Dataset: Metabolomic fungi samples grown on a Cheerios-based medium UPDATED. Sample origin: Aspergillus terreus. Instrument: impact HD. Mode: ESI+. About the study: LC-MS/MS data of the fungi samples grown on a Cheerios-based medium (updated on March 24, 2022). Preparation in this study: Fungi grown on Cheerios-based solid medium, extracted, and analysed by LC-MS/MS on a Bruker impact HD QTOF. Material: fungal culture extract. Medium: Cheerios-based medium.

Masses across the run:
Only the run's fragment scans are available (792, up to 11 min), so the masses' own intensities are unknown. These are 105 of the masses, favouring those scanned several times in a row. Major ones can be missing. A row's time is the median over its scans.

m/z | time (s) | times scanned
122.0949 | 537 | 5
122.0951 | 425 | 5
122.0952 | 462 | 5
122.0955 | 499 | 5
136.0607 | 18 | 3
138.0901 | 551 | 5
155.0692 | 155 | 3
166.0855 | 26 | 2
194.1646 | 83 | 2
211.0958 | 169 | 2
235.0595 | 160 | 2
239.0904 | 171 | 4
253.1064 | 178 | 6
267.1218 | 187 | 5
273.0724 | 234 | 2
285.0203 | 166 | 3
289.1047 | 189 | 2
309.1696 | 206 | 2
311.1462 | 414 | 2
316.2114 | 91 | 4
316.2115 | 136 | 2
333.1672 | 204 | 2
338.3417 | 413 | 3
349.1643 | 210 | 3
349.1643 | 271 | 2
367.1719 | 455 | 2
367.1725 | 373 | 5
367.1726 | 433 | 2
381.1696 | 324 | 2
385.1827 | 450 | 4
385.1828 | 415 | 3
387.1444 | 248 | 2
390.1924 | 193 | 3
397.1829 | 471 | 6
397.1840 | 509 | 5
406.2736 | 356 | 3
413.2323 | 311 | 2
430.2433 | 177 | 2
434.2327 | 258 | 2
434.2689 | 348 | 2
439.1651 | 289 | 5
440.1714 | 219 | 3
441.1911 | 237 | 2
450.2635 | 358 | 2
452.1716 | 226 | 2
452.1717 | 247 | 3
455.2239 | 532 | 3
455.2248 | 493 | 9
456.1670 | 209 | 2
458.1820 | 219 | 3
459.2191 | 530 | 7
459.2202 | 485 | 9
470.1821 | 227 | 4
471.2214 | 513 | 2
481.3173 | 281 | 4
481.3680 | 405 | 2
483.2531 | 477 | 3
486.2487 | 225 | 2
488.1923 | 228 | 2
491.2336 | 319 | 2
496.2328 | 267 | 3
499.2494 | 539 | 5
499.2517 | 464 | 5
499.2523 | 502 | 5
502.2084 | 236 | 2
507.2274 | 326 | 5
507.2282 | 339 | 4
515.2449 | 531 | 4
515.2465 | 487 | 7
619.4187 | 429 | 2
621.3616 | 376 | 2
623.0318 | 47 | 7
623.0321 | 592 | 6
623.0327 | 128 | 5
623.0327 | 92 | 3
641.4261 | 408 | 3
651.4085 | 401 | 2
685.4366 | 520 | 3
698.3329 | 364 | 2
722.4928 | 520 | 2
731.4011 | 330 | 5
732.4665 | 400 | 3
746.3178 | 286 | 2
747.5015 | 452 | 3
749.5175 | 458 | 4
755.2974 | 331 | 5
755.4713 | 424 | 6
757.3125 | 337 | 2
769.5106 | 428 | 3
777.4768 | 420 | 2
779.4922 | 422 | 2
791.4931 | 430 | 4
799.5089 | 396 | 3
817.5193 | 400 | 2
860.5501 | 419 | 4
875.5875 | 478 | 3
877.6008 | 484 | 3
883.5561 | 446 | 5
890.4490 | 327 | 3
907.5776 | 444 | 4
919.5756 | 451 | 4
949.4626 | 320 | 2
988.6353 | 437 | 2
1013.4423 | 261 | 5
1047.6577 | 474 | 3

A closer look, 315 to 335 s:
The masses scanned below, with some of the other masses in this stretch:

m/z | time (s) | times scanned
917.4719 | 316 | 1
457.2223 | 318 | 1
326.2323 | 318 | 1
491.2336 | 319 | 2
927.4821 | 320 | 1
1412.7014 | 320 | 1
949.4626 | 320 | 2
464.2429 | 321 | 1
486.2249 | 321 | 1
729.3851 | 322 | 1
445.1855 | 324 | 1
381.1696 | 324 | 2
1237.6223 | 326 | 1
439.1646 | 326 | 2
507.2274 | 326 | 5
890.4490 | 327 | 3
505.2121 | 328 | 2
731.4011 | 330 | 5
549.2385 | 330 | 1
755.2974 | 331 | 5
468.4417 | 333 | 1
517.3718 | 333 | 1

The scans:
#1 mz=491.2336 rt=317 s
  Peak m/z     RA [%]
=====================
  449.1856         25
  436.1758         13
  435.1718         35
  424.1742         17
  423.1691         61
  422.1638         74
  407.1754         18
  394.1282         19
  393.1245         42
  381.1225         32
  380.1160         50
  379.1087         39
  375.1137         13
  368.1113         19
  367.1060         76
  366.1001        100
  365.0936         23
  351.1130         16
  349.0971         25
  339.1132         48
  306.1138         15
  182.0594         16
Fragment formulas: 423.1691 C27H23N2O3+, 367.1060 C23H15N2O3+. Composition C32H31N2O3+; not identified further. Class: Prenol lipids.

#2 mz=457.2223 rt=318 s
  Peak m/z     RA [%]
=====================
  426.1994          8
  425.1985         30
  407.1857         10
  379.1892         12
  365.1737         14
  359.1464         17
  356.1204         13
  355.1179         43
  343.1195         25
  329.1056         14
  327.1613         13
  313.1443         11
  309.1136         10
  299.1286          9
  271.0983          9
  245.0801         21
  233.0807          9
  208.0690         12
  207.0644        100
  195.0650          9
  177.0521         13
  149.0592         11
Best ion formula, uncertain: C26H33O7+.

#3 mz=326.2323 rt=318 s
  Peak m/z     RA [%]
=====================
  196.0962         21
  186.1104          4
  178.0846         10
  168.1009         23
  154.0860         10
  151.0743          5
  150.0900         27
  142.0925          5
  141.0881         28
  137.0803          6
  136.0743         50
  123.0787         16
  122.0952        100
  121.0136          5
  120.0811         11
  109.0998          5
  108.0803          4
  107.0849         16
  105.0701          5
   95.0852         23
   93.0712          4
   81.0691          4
Likely formula C18H31NO4 ([M+H]+, ion C18H32NO4+).

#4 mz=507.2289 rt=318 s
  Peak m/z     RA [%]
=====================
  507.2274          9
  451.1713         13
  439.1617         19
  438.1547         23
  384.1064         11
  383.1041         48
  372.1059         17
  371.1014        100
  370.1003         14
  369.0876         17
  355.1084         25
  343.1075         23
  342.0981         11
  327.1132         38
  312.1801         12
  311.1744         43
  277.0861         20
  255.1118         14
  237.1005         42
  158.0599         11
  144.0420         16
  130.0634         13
Best ion formula, uncertain: C32H31N2O4+. This scan alone may not settle the call.
Structure candidates for C32H30N2O4 [M+H]+, most likely first: Asterriquinone, C=CC(C)(C)n1cc(C2=C(O)C(=O)C(c3cn(C(C)(C)C=C)c4ccccc34)=C(O)C2=O)c2ccccc21: 7%; Demethylasterriquinone B1, C=CC(C)(C)c1[nH]c2ccccc2c1C1=C(O)C(=O)C(c2c[nH]c3c(CC=C(C)C)cccc23)=C(O)C1=O: 5%; not listed: 88%

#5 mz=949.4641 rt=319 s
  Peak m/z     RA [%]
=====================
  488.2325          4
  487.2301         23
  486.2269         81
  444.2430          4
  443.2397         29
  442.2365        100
Best ion formula, uncertain: C56H66N2NaO10+. Another ion of the same compound would help confirm this.

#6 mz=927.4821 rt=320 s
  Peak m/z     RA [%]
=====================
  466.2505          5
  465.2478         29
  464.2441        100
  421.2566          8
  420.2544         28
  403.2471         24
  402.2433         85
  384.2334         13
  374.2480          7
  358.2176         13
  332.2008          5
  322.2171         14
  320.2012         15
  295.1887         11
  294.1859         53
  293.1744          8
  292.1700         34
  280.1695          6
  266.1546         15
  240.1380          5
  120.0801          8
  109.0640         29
Best ion formula, uncertain: C56H67N2O10+. Another ion of the same compound would help confirm this.

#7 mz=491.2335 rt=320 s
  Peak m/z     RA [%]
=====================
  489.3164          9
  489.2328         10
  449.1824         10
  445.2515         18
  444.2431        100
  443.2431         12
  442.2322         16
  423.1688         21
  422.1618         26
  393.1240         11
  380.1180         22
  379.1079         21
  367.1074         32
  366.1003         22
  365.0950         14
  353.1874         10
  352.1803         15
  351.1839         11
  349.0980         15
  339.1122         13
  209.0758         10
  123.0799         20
Losses from the precursor: C5H8 to 423.1688. Composition C32H31N2O3+; not identified further. This scan alone may not settle the call.

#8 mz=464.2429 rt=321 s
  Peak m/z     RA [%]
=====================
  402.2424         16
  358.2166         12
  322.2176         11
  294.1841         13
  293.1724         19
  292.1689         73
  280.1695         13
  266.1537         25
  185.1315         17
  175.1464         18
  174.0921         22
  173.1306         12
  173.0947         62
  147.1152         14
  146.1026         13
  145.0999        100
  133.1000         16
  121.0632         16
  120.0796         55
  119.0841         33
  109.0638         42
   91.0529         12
Composition C28H34NO5+; not identified further. Class: Isoindoles and derivatives.
Structure candidates for C28H33NO5 [M+H]+, most likely first: Arundisin F, CC1=CCOC(=O)OC23C(=O)NC(Cc4ccccc4)C2C(C)C(C)=CC3C=CCC(C)C1=O: 25%; CC1=CCC(=O)OC23C(=O)NC(Cc4ccccc4)C2C(C)C2(C)OC2C3C=CCC(C)C1=O: 5%; not listed: 70%

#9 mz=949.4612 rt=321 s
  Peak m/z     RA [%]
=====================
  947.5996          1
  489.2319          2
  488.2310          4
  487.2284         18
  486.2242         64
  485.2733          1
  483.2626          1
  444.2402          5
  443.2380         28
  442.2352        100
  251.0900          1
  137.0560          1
Composition C56H66N2NaO10+; not identified further. Another ion of the same compound would help confirm this.

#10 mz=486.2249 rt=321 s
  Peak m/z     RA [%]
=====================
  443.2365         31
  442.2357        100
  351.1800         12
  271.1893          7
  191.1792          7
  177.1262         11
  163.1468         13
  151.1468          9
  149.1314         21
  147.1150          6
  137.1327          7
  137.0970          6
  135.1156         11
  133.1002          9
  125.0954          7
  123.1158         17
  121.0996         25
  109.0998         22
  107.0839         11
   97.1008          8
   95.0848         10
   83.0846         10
Composition C28H33NNaO5+; not identified further. Another ion of the same compound would help confirm this.

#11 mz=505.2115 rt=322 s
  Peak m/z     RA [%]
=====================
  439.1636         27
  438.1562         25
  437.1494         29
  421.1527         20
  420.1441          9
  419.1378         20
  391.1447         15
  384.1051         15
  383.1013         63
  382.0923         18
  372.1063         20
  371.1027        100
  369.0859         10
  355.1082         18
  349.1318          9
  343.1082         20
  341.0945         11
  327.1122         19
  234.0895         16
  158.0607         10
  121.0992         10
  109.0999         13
Losses from the precursor: C5H8 to 437.1494.

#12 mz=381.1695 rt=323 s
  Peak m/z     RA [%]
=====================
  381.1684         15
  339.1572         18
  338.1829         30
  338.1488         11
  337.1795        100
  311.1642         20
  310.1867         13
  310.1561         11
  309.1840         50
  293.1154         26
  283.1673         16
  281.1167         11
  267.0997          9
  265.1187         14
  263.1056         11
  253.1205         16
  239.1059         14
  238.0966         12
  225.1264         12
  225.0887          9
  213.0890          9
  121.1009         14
Losses from the precursor: C2H2O to 339.1572, CO2 to 337.1795. Likely formula C23H24O5 ([M+H]+, ion C23H25O5+).
Structure candidates for C23H24O5 [M+H]+, most likely first: rotiorin, CCC(C)C=C(C)C=CC1=CC2=CC3=C(C(C)=O)C(=O)OC3(C)C(=O)C2=CO1: 20%; CCC(C)C=C(C)C=CC1=CC2=CC(=O)C3(C)OC(=O)C(C(C)=O)=C3C2=CO1: 5%; not listed: 75%

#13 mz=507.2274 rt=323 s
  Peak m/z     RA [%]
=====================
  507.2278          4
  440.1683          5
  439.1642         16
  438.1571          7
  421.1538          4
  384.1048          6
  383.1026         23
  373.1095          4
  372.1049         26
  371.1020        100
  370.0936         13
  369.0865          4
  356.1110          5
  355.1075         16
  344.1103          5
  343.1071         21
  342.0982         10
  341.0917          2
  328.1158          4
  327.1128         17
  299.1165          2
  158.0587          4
Losses from the precursor: C5H8 to 439.1642. Likely formula C32H30N2O4 ([M+H]+, ion C32H31N2O4+).
Structure candidates for C32H30N2O4 [M+H]+, most likely first: Asterriquinone, C=CC(C)(C)n1cc(C2=C(O)C(=O)C(c3cn(C(C)(C)C=C)c4ccccc34)=C(O)C2=O)c2ccccc21: 11%; Demethylasterriquinone B1, C=CC(C)(C)c1[nH]c2ccccc2c1C1=C(O)C(=O)C(c2c[nH]c3c(CC=C(C)C)cccc23)=C(O)C1=O: 7%; C=CC(C)(C)n1cc(C2=C(O)C(=O)C(c3cc4ccccc4n3C(C)(C)C=C)=C(O)C2=O)c2ccccc21: 4%; isoARQ, C=CC(C)(C)n1cc(C2=C(O)C(=O)C(c3c(CC=C(C)C)[nH]c4ccccc34)=C(O)C2=O)c2ccccc21: 3%; not listed: 75%

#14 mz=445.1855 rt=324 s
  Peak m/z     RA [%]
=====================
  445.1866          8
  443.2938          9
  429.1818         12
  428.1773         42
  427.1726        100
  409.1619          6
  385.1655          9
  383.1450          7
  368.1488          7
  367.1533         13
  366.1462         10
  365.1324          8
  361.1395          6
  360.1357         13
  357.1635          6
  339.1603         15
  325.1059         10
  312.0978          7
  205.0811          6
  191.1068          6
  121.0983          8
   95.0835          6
Losses from the precursor: H2O to 427.1726. Likely formula C24H28O8 ([M+H]+, ion C24H29O8+).

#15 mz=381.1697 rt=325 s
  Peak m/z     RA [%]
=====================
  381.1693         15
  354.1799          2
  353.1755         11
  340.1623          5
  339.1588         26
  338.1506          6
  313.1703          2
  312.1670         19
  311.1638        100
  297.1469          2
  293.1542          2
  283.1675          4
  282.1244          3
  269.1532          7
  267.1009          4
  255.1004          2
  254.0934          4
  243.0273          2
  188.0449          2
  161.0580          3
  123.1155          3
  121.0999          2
Likely formula C23H24O5 ([M+H]+, ion C23H25O5+).
Structure candidates for C23H24O5 [M+H]+, most likely first: rotiorin, CCC(C)C=C(C)C=CC1=CC2=CC3=C(C(C)=O)C(=O)OC3(C)C(=O)C2=CO1: 35%; CCC(C)C=C(C)C=CC1=CC2=CC(=O)C3(C)OC(=O)C(C(C)=O)=C3C2=CO1: 20%; not listed: 45%

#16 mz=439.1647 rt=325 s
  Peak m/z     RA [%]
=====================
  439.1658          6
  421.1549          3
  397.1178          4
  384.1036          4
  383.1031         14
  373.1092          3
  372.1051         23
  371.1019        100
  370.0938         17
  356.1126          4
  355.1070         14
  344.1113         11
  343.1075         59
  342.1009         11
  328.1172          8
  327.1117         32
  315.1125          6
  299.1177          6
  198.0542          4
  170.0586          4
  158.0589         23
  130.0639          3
Likely formula C27H22N2O4 ([M+H]+, ion C27H23N2O4+).
Structure candidates for C27H22N2O4 [M+H]+, most likely first: Quinone C1-1, C=CC(C)(C)c1[nH]c2ccccc2c1C1=C(O)C(=O)C(c2c[nH]c3ccccc23)=C(O)C1=O: 11%; CC(C)=CCc1ccc2cc(C3=C(O)C(=O)C(c4cc5ccccc5[nH]4)=C(O)C3=O)[nH]c2c1: 6%; CC(C)=CCn1cc(C2=C(O)C(=O)C(c3c[nH]c4ccccc34)=C(O)C2=O)c2ccccc21: 6%; C=CC(C)(C)n1cc(C2=C(O)C(=O)C(c3c[nH]c4ccccc34)=C(O)C2=O)c2ccccc21: 6%; not listed: 71%

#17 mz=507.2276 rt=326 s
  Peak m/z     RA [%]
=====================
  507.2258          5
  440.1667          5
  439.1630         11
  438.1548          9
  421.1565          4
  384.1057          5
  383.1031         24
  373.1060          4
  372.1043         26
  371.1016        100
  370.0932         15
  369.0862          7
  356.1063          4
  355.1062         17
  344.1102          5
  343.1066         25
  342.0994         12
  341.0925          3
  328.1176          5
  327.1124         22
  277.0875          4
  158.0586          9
Losses from the precursor: C5H8 to 439.1630. Likely formula C32H30N2O4 ([M+H]+, ion C32H31N2O4+).
Structure candidates for C32H30N2O4 [M+H]+, most likely first: Asterriquinone, C=CC(C)(C)n1cc(C2=C(O)C(=O)C(c3cn(C(C)(C)C=C)c4ccccc34)=C(O)C2=O)c2ccccc21: 11%; Demethylasterriquinone B1, C=CC(C)(C)c1[nH]c2ccccc2c1C1=C(O)C(=O)C(c2c[nH]c3c(CC=C(C)C)cccc23)=C(O)C1=O: 7%; C=CC(C)(C)n1cc(C2=C(O)C(=O)C(c3cc4ccccc4n3C(C)(C)C=C)=C(O)C2=O)c2ccccc21: 4%; isoARQ, C=CC(C)(C)n1cc(C2=C(O)C(=O)C(c3c(CC=C(C)C)[nH]c4ccccc34)=C(O)C2=O)c2ccccc21: 3%; not listed: 75%

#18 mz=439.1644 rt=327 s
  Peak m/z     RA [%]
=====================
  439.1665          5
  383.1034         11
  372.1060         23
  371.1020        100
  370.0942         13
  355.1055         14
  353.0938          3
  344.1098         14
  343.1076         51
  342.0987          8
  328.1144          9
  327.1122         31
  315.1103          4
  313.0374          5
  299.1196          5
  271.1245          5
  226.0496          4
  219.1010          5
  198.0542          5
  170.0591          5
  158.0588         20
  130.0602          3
Assigned ions: 371.1020 C22H15N2O4+, 327.1122 C21H15N2O2+. Likely formula C27H22N2O4 ([M+H]+, ion C27H23N2O4+).
Structure candidates for C27H22N2O4 [M+H]+, most likely first: Quinone C1-1, C=CC(C)(C)c1[nH]c2ccccc2c1C1=C(O)C(=O)C(c2c[nH]c3ccccc23)=C(O)C1=O: 11%; CC(C)=CCc1ccc2cc(C3=C(O)C(=O)C(c4cc5ccccc5[nH]4)=C(O)C3=O)[nH]c2c1: 6%; CC(C)=CCn1cc(C2=C(O)C(=O)C(c3c[nH]c4ccccc34)=C(O)C2=O)c2ccccc21: 6%; C=CC(C)(C)n1cc(C2=C(O)C(=O)C(c3c[nH]c4ccccc34)=C(O)C2=O)c2ccccc21: 6%; not listed: 71%

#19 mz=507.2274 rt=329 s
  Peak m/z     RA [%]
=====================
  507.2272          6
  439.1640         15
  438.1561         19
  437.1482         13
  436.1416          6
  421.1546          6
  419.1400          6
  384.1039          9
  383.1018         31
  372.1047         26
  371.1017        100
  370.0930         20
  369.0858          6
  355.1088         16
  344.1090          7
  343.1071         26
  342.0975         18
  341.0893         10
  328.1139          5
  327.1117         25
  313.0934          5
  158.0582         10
Losses from the precursor: C5H8 to 439.1640. Likely formula C32H30N2O4 ([M+H]+, ion C32H31N2O4+).
Structure candidates for C32H30N2O4 [M+H]+, most likely first: Asterriquinone, C=CC(C)(C)n1cc(C2=C(O)C(=O)C(c3cn(C(C)(C)C=C)c4ccccc34)=C(O)C2=O)c2ccccc21: 11%; Demethylasterriquinone B1, C=CC(C)(C)c1[nH]c2ccccc2c1C1=C(O)C(=O)C(c2c[nH]c3c(CC=C(C)C)cccc23)=C(O)C1=O: 7%; C=CC(C)(C)n1cc(C2=C(O)C(=O)C(c3cc4ccccc4n3C(C)(C)C=C)=C(O)C2=O)c2ccccc21: 4%; isoARQ, C=CC(C)(C)n1cc(C2=C(O)C(=O)C(c3c(CC=C(C)C)[nH]c4ccccc34)=C(O)C2=O)c2ccccc21: 3%; not listed: 75%

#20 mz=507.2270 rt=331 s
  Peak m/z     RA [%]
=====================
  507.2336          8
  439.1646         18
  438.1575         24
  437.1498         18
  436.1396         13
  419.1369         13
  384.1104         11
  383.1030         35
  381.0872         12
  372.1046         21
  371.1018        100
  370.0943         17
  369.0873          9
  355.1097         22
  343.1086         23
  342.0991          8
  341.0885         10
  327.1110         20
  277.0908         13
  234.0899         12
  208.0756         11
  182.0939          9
Losses from the precursor: C5H8 to 439.1646. Peaks explained: 383.1030 C23H15N2O4+, 371.1018 C22H15N2O4+. Likely formula C32H30N2O4 ([M+H]+, ion C32H31N2O4+).
Structure candidates for C32H30N2O4 [M+H]+, most likely first: Asterriquinone, C=CC(C)(C)n1cc(C2=C(O)C(=O)C(c3cn(C(C)(C)C=C)c4ccccc34)=C(O)C2=O)c2ccccc21: 11%; Demethylasterriquinone B1, C=CC(C)(C)c1[nH]c2ccccc2c1C1=C(O)C(=O)C(c2c[nH]c3c(CC=C(C)C)cccc23)=C(O)C1=O: 7%; C=CC(C)(C)n1cc(C2=C(O)C(=O)C(c3cc4ccccc4n3C(C)(C)C=C)=C(O)C2=O)c2ccccc21: 4%; isoARQ, C=CC(C)(C)n1cc(C2=C(O)C(=O)C(c3c(CC=C(C)C)[nH]c4ccccc34)=C(O)C2=O)c2ccccc21: 3%; not listed: 75%

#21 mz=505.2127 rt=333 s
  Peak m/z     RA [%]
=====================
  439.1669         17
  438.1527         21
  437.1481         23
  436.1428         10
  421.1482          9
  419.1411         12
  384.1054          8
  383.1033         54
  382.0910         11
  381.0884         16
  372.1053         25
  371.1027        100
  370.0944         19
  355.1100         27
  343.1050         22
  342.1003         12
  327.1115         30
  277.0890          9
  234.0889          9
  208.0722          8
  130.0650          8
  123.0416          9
Losses from the precursor: C5H8 to 437.1481. Low-mass fragments fit 130.0650 C9H8N+.

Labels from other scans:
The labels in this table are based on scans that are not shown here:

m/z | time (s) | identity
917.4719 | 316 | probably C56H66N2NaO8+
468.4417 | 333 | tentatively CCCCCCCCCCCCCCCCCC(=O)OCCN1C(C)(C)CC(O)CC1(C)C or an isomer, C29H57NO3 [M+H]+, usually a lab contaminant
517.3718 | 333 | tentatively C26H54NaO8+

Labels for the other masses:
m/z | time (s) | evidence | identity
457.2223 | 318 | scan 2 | tentatively C26H33O7+
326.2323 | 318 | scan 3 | probably C18H31NO4 [M+H]+
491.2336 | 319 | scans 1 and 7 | C32H31N2O3+
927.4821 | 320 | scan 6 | tentatively C56H67N2O10+
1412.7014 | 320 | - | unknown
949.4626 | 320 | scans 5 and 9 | tentatively C56H66N2NaO10+
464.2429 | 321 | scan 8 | C28H34NO5+
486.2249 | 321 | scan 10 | probably C28H33NNaO5+
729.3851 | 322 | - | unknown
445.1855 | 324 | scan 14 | probably C24H28O8 [M+H]+
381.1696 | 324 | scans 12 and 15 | probably C23H24O5 [M+H]+
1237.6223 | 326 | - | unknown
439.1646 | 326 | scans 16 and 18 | probably C27H22N2O4 [M+H]+
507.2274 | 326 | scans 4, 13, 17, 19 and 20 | probably C32H30N2O4 [M+H]+
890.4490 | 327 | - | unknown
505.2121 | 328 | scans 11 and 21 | unknown
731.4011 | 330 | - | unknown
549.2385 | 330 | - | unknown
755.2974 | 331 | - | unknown